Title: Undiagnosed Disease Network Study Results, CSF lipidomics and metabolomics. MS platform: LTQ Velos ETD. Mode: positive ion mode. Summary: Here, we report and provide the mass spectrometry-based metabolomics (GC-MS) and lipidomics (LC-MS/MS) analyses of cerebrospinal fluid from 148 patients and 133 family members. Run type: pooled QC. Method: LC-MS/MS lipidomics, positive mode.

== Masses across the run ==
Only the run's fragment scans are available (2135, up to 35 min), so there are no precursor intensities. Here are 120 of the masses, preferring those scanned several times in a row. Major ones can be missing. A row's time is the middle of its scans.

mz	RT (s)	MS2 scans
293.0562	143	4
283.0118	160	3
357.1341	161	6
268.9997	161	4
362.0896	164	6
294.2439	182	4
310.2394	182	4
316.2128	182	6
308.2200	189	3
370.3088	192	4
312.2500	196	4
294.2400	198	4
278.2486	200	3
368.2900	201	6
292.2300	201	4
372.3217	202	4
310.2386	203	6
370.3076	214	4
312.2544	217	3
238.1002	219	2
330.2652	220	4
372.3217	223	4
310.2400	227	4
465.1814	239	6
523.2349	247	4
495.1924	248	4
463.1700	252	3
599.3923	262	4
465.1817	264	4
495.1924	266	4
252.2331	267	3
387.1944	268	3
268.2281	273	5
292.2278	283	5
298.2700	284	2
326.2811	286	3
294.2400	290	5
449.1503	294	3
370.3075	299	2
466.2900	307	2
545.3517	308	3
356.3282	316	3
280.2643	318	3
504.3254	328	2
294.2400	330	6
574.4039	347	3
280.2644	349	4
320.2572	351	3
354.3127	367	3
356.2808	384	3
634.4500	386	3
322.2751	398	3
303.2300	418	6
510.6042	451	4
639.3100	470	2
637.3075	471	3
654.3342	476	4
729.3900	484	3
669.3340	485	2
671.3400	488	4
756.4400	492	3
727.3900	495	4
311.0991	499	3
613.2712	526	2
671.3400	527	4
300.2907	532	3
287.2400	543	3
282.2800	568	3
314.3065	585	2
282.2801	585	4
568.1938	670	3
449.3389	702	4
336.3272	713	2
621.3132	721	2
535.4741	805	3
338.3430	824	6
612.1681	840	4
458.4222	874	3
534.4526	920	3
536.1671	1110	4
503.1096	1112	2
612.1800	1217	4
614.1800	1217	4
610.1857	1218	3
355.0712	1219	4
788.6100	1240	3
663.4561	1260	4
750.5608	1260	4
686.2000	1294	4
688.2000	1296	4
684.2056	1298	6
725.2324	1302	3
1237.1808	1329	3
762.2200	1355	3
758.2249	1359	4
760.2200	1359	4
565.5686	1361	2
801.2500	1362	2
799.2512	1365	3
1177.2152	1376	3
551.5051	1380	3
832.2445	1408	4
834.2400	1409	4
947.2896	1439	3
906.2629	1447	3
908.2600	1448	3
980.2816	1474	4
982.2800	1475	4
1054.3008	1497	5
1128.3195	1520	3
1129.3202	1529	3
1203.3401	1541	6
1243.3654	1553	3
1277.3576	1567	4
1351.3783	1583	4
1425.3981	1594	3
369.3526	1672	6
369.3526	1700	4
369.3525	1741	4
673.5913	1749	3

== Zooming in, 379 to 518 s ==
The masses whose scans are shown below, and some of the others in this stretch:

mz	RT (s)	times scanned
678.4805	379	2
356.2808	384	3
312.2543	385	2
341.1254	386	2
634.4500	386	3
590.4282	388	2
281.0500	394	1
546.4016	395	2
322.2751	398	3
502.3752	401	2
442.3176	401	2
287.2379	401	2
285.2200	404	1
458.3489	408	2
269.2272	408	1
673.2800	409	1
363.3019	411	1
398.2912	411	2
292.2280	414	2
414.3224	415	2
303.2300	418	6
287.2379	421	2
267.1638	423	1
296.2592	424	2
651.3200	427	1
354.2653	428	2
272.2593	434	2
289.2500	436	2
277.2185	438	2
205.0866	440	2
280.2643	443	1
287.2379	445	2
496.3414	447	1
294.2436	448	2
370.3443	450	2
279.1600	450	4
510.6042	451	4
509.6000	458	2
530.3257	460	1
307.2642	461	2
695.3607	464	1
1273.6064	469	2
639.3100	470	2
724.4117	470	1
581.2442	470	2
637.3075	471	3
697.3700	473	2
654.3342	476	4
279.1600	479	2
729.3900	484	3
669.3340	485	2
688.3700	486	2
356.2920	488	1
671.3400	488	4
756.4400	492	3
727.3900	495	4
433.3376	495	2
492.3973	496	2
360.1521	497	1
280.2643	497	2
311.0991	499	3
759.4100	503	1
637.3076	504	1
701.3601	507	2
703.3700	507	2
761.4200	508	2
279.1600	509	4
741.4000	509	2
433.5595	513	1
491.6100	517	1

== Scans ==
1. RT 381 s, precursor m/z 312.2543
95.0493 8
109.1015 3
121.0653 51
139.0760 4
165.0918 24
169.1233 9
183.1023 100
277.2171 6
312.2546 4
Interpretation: Ion formula C18H34NO3+; adduct and structure open. Estimated probability 0.98.
Assigned peaks: 312.2546 C18H34NO3+ (precursor) | 277.2171 C18H29O2+ (loss of H2O + NH3) | 183.1023 C10H15O3+ | 169.1233 C10H17O2+ | 165.0918 C10H13O2+ | 121.0653 C8H9O+ | 95.0493 C6H7O+

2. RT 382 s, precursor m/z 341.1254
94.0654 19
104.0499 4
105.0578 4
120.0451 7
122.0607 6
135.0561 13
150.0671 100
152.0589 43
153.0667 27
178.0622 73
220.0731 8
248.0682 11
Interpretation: Likely alpha-(o-Nitro-p-tolylazo)acetoacetanilide, CC(=O)C(=NNc1ccc(C)cc1[N+](=O)[O-])C(=O)Nc1ccccc1 (C17H16N4O4, [M+H]+). Estimated probability 0.78.
Assigned peaks: 248.0682 C11H10N3O4+ (*C(=O)C(=NNc1ccc(C)cc1[N+](=O)[O-])C(C)=O) | 220.0731 C10H10N3O3+ (*C(=NNc1ccc(C)cc1[N+](=O)[O-])C(C)=O) | 178.0622 C8H8N3O2+ | 153.0667 C7H9N2O2+ (*Nc1ccc(C)cc1[N+](=O)[O-]) | 150.0671 C7H8N3O+ | 135.0561 C7H7N2O+ | 122.0607 C7H8NO+ (*C(=O)Nc1ccccc1) | 120.0451 C7H6NO+ (*C(=O)Nc1ccccc1) | 94.0654 C6H8N+ (*Nc1ccccc1)
Structure candidates for C17H16N4O4 [M+H]+, most likely first: alpha-(o-Nitro-p-tolylazo)acetoacetanilide, CC(=O)C(=NNc1ccc(C)cc1[N+](=O)[O-])C(=O)Nc1ccccc1, p=0.78 | something else, p=0.22

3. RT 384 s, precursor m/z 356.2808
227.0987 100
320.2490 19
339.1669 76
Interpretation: Tentative composition C20H38NO4+. Much of the strong signal is not assigned to this ion.

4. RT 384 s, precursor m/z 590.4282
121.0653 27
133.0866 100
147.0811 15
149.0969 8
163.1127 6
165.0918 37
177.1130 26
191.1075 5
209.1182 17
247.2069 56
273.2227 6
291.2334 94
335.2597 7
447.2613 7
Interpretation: Tentatively CCCCCCCCCc1ccc(OCCOCCOCCOCCOCCOCCOCCOCCO)cc1 or a related isomer (C31H56O9, [M+NH4]+). Estimated probability 0.52.
Assigned peaks: 447.2613 C22H39O9+ | 291.2334 C19H31O2+ | 273.2227 C19H29O+ | 247.2069 C17H27O+ | 209.1182 C12H17O3+ | 191.1075 C12H15O2+ | 165.0918 C10H13O2+ | 163.1127 C11H15O+ | 149.0969 C10H13O+ | 147.0811 C10H11O+ | 121.0653 C8H9O+
Structure candidates for C31H56O9 [M+NH4]+, most likely first: CCCCCCCCCc1ccc(OCCOCCOCCOCCOCCOCCOCCOCCO)cc1, p=0.32 | CCCCCCC(C)(C)c1ccc(OCCOCCOCCOCCOCCOCCOCCOCCO)cc1, p=0.06 | CCC(C)CCC(CC)c1ccc(OCCOCCOCCOCCOCCOCCOCCOCCO)cc1, p=0.04 | CCCCC(CCCC)c1ccc(OCCOCCOCCOCCOCCOCCOCCOCCO)cc1, p=0.04 | CCCCCC(C)(CC)c1ccc(OCCOCCOCCOCCOCCOCCOCCOCCO)cc1, p=0.03 | something else, p=0.51

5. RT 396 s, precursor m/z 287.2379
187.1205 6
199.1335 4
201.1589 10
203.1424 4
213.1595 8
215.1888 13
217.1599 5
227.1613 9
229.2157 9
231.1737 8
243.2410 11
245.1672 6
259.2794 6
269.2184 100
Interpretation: Ion formula C20H31O+; adduct and structure open. This scan alone may not settle the call. Much of the strong signal is not assigned to this ion.

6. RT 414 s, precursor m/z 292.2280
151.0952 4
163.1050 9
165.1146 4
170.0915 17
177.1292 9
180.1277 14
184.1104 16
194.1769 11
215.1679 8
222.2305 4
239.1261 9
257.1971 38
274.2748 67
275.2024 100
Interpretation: Ion formula C18H30NO2+; adduct and structure open. Much of the strong signal is not assigned to this ion.

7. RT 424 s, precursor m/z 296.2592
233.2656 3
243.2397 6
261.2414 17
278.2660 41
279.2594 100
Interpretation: Ion formula C18H34NO2+; adduct and structure open. This scan alone may not settle the call. Much of the strong signal is not assigned to this ion.

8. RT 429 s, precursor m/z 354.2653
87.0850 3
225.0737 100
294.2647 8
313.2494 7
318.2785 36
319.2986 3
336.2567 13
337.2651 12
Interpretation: Tentative composition C20H36NO4+. This scan alone may not settle the call. Much of the strong signal is not assigned to this ion.

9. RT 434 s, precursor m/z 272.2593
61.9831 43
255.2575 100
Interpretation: Ion formula C16H34NO2+; adduct and structure open. Estimated probability 0.95.

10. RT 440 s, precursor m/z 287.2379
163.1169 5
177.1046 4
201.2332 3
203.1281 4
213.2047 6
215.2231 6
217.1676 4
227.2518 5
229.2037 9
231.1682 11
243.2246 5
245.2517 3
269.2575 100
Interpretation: Ion formula C20H31O+; adduct and structure open. This scan alone may not settle the call. Much of the strong signal is not assigned to this ion.

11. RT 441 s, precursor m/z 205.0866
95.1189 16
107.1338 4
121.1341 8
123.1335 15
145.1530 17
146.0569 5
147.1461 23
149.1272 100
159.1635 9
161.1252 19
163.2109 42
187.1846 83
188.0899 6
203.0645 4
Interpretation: Tentative composition C12H13O3+. This scan alone may not settle the call. Much of the strong signal is not assigned to this ion.

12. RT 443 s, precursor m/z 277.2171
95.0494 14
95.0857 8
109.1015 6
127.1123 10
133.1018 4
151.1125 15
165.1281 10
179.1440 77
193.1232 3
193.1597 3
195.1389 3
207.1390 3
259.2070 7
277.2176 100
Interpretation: Ion formula C18H29O2+; adduct and structure open. Estimated probability 1.00.
Assigned peaks: 277.2176 C18H29O2+ (precursor) | 259.2070 C18H27O+ (loss of H2O) | 193.1232 C12H17O2+ (loss of C6H12) | 179.1440 C12H19O+ (loss of C6H10O) | 165.1281 C11H17O+ | 151.1125 C10H15O+ | 133.1018 C10H13+ | 127.1123 C8H15O+ | 109.1015 C8H13+ | 95.0857 C7H11+ | 95.0494 C6H7O+

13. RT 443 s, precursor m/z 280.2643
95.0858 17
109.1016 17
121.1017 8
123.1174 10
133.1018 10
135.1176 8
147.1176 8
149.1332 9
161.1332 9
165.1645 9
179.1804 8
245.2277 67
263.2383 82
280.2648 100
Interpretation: Ion formula C18H34NO+; adduct and structure open. Estimated probability 1.00.
Assigned peaks: 280.2648 C18H34NO+ (precursor) | 263.2383 C18H31O+ (loss of NH3) | 245.2277 C18H29+ (loss of H2O + NH3) | 179.1804 C13H23+ | 165.1645 C12H21+ | 149.1332 C11H17+ | 147.1176 C11H15+ | 135.1176 C10H15+ | 133.1018 C10H13+ | 123.1174 C9H15+ | 121.1017 C9H13+ | 109.1016 C8H13+ | 95.0858 C7H11+

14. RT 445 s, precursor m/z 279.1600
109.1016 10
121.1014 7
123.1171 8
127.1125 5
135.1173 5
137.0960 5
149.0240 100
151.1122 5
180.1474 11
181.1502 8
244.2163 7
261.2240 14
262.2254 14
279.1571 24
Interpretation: Likely formula C16H22O4 ([M+H]+, ion C16H23O4+). Estimated probability 0.90. Class: Benzene and substituted derivatives.
Assigned peaks: 279.1571 C16H23O4+ (precursor) | 151.1122 C10H15O+ | 149.0240 C8H5O3+ | 137.0960 C9H13O+ | 135.1173 C10H15+ | 127.1125 C8H15O+ | 123.1171 C9H15+ | 121.1014 C9H13+ | 109.1016 C8H13+

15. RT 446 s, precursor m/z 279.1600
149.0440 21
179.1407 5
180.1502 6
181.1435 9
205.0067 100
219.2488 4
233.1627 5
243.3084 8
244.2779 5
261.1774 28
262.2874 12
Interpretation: Ion formula C16H23O4+; adduct and structure open. This scan alone may not settle the call. Much of the strong signal is not assigned to this ion.

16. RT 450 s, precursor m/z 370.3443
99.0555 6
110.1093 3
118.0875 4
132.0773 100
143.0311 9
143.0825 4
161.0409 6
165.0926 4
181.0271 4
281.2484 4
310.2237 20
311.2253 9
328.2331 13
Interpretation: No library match. Candidate ion formulas, none certain: C21H44N3O2+ 0.13. Low-mass fragments fit 99.0555 C4H7N2O+.

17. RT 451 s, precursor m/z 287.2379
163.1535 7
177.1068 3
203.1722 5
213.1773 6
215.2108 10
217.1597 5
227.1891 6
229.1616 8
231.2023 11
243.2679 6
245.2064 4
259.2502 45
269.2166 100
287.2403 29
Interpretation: Tentative composition C20H31O+. Another ion of the same compound would help confirm this. Much of the strong signal is not assigned to this ion.

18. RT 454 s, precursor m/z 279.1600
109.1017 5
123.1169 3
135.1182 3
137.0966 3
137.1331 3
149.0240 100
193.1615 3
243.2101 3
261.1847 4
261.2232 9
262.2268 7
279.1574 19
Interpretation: Likely formula C16H22O4 ([M+H]+, ion C16H23O4+). Estimated probability 0.95. Class: Benzene and substituted derivatives.
Assigned peaks: 279.1574 C16H23O4+ (precursor) | 149.0240 C8H5O3+ | 109.1017 C8H13+

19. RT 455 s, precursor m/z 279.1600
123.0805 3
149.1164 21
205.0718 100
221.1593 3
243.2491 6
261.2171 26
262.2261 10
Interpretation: Ion formula C16H23O4+; adduct and structure open. This scan alone may not settle the call. Much of the strong signal is not assigned to this ion.

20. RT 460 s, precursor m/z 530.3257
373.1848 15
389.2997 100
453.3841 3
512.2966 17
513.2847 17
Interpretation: Tentative composition C27H49NO7P+. Estimated probability 0.79. Class: Glycerophospholipids.

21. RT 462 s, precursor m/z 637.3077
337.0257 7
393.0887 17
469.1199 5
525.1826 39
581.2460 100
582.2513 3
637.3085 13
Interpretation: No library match. Candidate ion formulas, none certain: C29H49O15+ 0.49. Precursor loses C4H8 to 581.2460.

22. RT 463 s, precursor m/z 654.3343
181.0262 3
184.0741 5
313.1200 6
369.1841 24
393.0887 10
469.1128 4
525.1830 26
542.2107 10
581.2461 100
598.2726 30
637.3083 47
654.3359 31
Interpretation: Tentative composition C33H54NO8P2+. Estimated probability 0.58.
Assigned peaks: 654.3359 C33H54NO8P2+ (precursor) | 637.3083 C33H51O8P2+ (loss of NH3) | 598.2726 C29H46NO8P2+ (loss of C4H8) | 581.2461 C29H43O8P2+ (loss of C4H11N) | 542.2107 C25H38NO8P2+ | 525.1830 C25H35O8P2+ | 393.0887 C15H23O8P2+ | 369.1841 C19H30O5P+ | 313.1200 C15H22O5P+ | 184.0741 C5H15NO4P+

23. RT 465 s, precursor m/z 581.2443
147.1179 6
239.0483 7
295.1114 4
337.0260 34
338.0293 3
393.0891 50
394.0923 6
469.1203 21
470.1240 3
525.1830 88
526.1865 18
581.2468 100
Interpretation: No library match. Candidate ion formulas, none certain: C25H41O15+ 0.66. If right, neutral C25H40O15, [M+H]+. Assuming C25H41O15+: peaks explained: 525.1830 C21H33O15+, 469.1203 C17H25O15+, 393.0891 C11H21O15+, 147.1179 C11H15+. Precursor loses C4H8 to 525.1830.

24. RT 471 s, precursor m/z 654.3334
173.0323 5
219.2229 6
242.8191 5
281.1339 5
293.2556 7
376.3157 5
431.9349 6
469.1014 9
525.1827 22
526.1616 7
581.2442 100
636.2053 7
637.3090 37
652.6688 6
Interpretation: Tentative composition C33H54NO8P2+. Estimated probability 0.58.
Assigned peaks: 637.3090 C33H51O8P2+ (loss of NH3) | 581.2442 C29H43O8P2+ (loss of C4H11N) | 525.1827 C25H35O8P2+ | 281.1339 C22H17+
Structure candidates for C33H50O8P2 [M+NH4]+, most likely first: CC(C)(C)c1ccc(OP2(=O)OCC3(CO2)COP(=O)(Oc2ccc(C(C)(C)C)cc2C(C)(C)C)OC3)c(C(C)(C)C)c1, p=0.33 | something else, p=0.67

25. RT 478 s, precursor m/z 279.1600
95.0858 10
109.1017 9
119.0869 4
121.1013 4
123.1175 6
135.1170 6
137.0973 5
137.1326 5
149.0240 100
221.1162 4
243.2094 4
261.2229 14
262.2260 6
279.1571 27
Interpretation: Likely formula C16H22O4 ([M+H]+, ion C16H23O4+). Estimated probability 0.93. Class: Benzene and substituted derivatives.
Assigned peaks: 279.1571 C16H23O4+ (precursor) | 221.1162 C13H17O3+ (loss of C3H6O) | 149.0240 C8H5O3+ | 137.1326 C10H17+ | 137.0973 C9H13O+ | 135.1170 C10H15+ | 123.1175 C9H15+ | 109.1017 C8H13+ | 95.0858 C7H11+

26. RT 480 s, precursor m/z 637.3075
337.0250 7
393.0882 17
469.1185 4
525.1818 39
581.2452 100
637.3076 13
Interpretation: Tentative composition C33H51O8P2+. Another ion of the same compound would help confirm this. Estimated probability 0.58.
Assigned peaks: 637.3076 C33H51O8P2+ (precursor) | 581.2452 C29H43O8P2+ (loss of C4H8) | 525.1818 C25H35O8P2+ | 469.1185 C21H27O8P2+ | 393.0882 C15H23O8P2+

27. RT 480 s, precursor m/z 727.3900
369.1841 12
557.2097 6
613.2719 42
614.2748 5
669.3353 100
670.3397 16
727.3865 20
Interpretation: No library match. No confident formula.

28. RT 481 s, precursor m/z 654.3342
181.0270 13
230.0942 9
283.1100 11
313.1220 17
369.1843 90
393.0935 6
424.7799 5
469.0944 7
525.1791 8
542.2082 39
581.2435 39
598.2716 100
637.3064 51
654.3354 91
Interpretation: Tentative composition C33H54NO8P2+. This scan alone may not settle the call. Estimated probability 0.61.
Assigned peaks: 654.3354 C33H54NO8P2+ (precursor) | 637.3064 C33H51O8P2+ (loss of NH3) | 598.2716 C29H46NO8P2+ (loss of C4H8) | 581.2435 C29H43O8P2+ (loss of C4H11N) | 542.2082 C25H38NO8P2+ | 525.1791 C25H35O8P2+ | 369.1843 C19H30O5P+ | 230.0942 C10H17NO3P+ | 181.0270 C5H10O5P+

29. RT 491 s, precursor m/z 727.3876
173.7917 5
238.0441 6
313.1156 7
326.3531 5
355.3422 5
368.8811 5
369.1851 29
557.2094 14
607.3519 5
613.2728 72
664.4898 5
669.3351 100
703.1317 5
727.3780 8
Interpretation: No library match. No confident formula.

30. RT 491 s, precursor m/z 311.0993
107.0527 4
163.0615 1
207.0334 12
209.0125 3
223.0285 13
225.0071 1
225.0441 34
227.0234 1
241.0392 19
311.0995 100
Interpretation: Reads as siloxane background ion. Estimated probability 0.95.

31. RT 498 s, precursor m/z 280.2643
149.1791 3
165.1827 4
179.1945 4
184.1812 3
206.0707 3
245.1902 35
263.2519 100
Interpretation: Ion formula C18H34NO+; adduct and structure open. This scan alone may not settle the call. Much of the strong signal is not assigned to this ion.

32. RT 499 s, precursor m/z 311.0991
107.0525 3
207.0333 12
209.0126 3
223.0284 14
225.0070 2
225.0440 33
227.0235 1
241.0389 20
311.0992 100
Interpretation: Reads as siloxane background ion. Estimated probability 0.95.

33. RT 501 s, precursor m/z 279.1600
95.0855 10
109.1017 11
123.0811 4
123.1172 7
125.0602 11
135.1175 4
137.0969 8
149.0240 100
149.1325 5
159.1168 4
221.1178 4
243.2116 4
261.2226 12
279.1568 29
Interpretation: Likely formula C16H22O4 ([M+H]+, ion C16H23O4+). Estimated probability 1.00.
Assigned peaks: 279.1568 C16H23O4+ (precursor) | 149.1325 C11H17+ | 149.0240 C8H5O3+ | 137.0969 C9H13O+ | 135.1175 C10H15+ | 125.0602 C7H9O2+ | 123.1172 C9H15+ | 109.1017 C8H13+ | 95.0855 C7H11+
Structure candidates for C16H22O4 [M+H]+, most likely first: Dibutyl phthalate, CCCCOC(=O)c1ccccc1C(=O)OCCCC, p=0.16 | Octyl hydrogen phthalate, CCCCCCCCOC(=O)c1ccccc1C(=O)O, p=0.08 | Diisobutyl phthalate, CC(C)COC(=O)c1ccccc1C(=O)OCC(C)C, p=0.03 | something else, p=0.73

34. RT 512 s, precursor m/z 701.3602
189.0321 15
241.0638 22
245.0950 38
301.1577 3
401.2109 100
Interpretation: Tentative composition C35H59O10P2+. Estimated probability 0.75.
Assigned peaks: 401.2109 C20H34O6P+ | 189.0321 C7H10O4P+

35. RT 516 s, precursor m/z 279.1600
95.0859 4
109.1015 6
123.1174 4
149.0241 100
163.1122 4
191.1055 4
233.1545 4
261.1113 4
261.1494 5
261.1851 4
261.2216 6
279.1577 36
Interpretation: Likely formula C16H22O4 ([M+H]+, ion C16H23O4+). Estimated probability 0.96. Class: Benzene and substituted derivatives.
Assigned peaks: 279.1577 C16H23O4+ (precursor) | 261.1494 C16H21O3+ (loss of H2O) | 233.1545 C15H21O2+ (loss of CH2O2) | 149.0241 C8H5O3+ | 123.1174 C9H15+ | 109.1015 C8H13+

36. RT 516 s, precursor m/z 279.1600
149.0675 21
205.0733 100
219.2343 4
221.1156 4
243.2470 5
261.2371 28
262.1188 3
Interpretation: Ion formula C16H23O4+; adduct and structure open. This scan alone may not settle the call. Much of the strong signal is not assigned to this ion.

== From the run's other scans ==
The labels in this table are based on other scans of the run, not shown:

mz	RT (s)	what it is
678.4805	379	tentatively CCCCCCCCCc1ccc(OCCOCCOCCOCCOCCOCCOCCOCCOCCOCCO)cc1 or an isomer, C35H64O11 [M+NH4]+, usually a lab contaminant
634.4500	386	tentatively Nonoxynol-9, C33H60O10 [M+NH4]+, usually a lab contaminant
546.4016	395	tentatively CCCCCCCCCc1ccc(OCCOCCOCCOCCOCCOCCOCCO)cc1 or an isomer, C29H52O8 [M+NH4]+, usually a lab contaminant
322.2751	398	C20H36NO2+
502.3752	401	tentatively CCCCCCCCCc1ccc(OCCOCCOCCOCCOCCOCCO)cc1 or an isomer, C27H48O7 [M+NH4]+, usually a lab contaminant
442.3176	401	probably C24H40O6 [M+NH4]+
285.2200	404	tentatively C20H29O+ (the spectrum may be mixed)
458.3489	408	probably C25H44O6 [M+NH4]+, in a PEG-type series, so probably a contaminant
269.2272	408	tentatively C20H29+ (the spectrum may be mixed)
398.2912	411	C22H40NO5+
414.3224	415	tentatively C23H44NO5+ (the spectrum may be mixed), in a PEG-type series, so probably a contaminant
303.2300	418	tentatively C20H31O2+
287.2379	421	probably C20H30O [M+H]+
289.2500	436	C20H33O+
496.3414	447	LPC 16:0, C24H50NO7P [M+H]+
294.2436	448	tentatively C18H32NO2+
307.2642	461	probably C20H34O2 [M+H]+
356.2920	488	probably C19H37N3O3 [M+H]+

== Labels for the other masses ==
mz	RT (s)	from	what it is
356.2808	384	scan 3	tentatively C20H38NO4+ (the spectrum may be mixed)
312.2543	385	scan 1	C18H34NO3+
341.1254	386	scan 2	likely alpha-(o-Nitro-p-tolylazo)acetoacetanilide, C17H16N4O4 [M+H]+
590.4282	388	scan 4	tentatively CCCCCCCCCc1ccc(OCCOCCOCCOCCOCCOCCOCCOCCO)cc1 or an isomer, C31H56O9 [M+NH4]+, usually a lab contaminant
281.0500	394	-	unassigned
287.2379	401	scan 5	probably C20H31O+ (the spectrum may be mixed)
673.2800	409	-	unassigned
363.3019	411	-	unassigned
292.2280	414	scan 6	probably C18H30NO2+ (the spectrum may be mixed)
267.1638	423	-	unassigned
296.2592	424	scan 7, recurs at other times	probably C18H34NO2+ (the spectrum may be mixed) (perhaps background, or a peak's tail)
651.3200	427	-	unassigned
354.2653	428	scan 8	tentatively C20H36NO4+ (the spectrum may be mixed)
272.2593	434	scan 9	C16H34NO2+
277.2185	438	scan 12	C18H29O2+
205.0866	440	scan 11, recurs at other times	tentatively C12H13O3+ (the spectrum may be mixed) (perhaps background, or a peak's tail)
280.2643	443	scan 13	C18H34NO+
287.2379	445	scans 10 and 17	probably C20H31O+ (the spectrum may be mixed)
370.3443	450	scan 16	unassigned
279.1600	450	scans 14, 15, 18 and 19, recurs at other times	probably C16H22O4 [M+H]+ (perhaps background, or a peak's tail)
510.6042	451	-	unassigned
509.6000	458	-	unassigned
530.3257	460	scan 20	tentatively C27H49NO7P+
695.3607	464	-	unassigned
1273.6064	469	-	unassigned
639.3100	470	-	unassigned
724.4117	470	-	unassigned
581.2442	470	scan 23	unassigned
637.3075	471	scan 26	tentatively C33H51O8P2+
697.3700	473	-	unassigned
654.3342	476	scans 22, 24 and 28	tentatively C33H54NO8P2+
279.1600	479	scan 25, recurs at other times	probably C16H22O4 [M+H]+ (perhaps background, or a peak's tail)
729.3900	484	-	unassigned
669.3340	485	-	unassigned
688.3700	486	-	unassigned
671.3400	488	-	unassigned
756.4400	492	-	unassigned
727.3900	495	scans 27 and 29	unassigned
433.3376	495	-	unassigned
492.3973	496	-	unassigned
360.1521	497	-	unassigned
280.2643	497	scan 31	probably C18H34NO+ (the spectrum may be mixed)
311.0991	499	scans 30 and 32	probably a siloxane background ion
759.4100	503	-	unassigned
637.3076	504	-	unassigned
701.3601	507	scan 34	tentatively C35H59O10P2+
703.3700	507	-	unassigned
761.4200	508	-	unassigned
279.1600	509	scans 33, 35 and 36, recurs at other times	probably C16H22O4 [M+H]+ (perhaps background, or a peak's tail)
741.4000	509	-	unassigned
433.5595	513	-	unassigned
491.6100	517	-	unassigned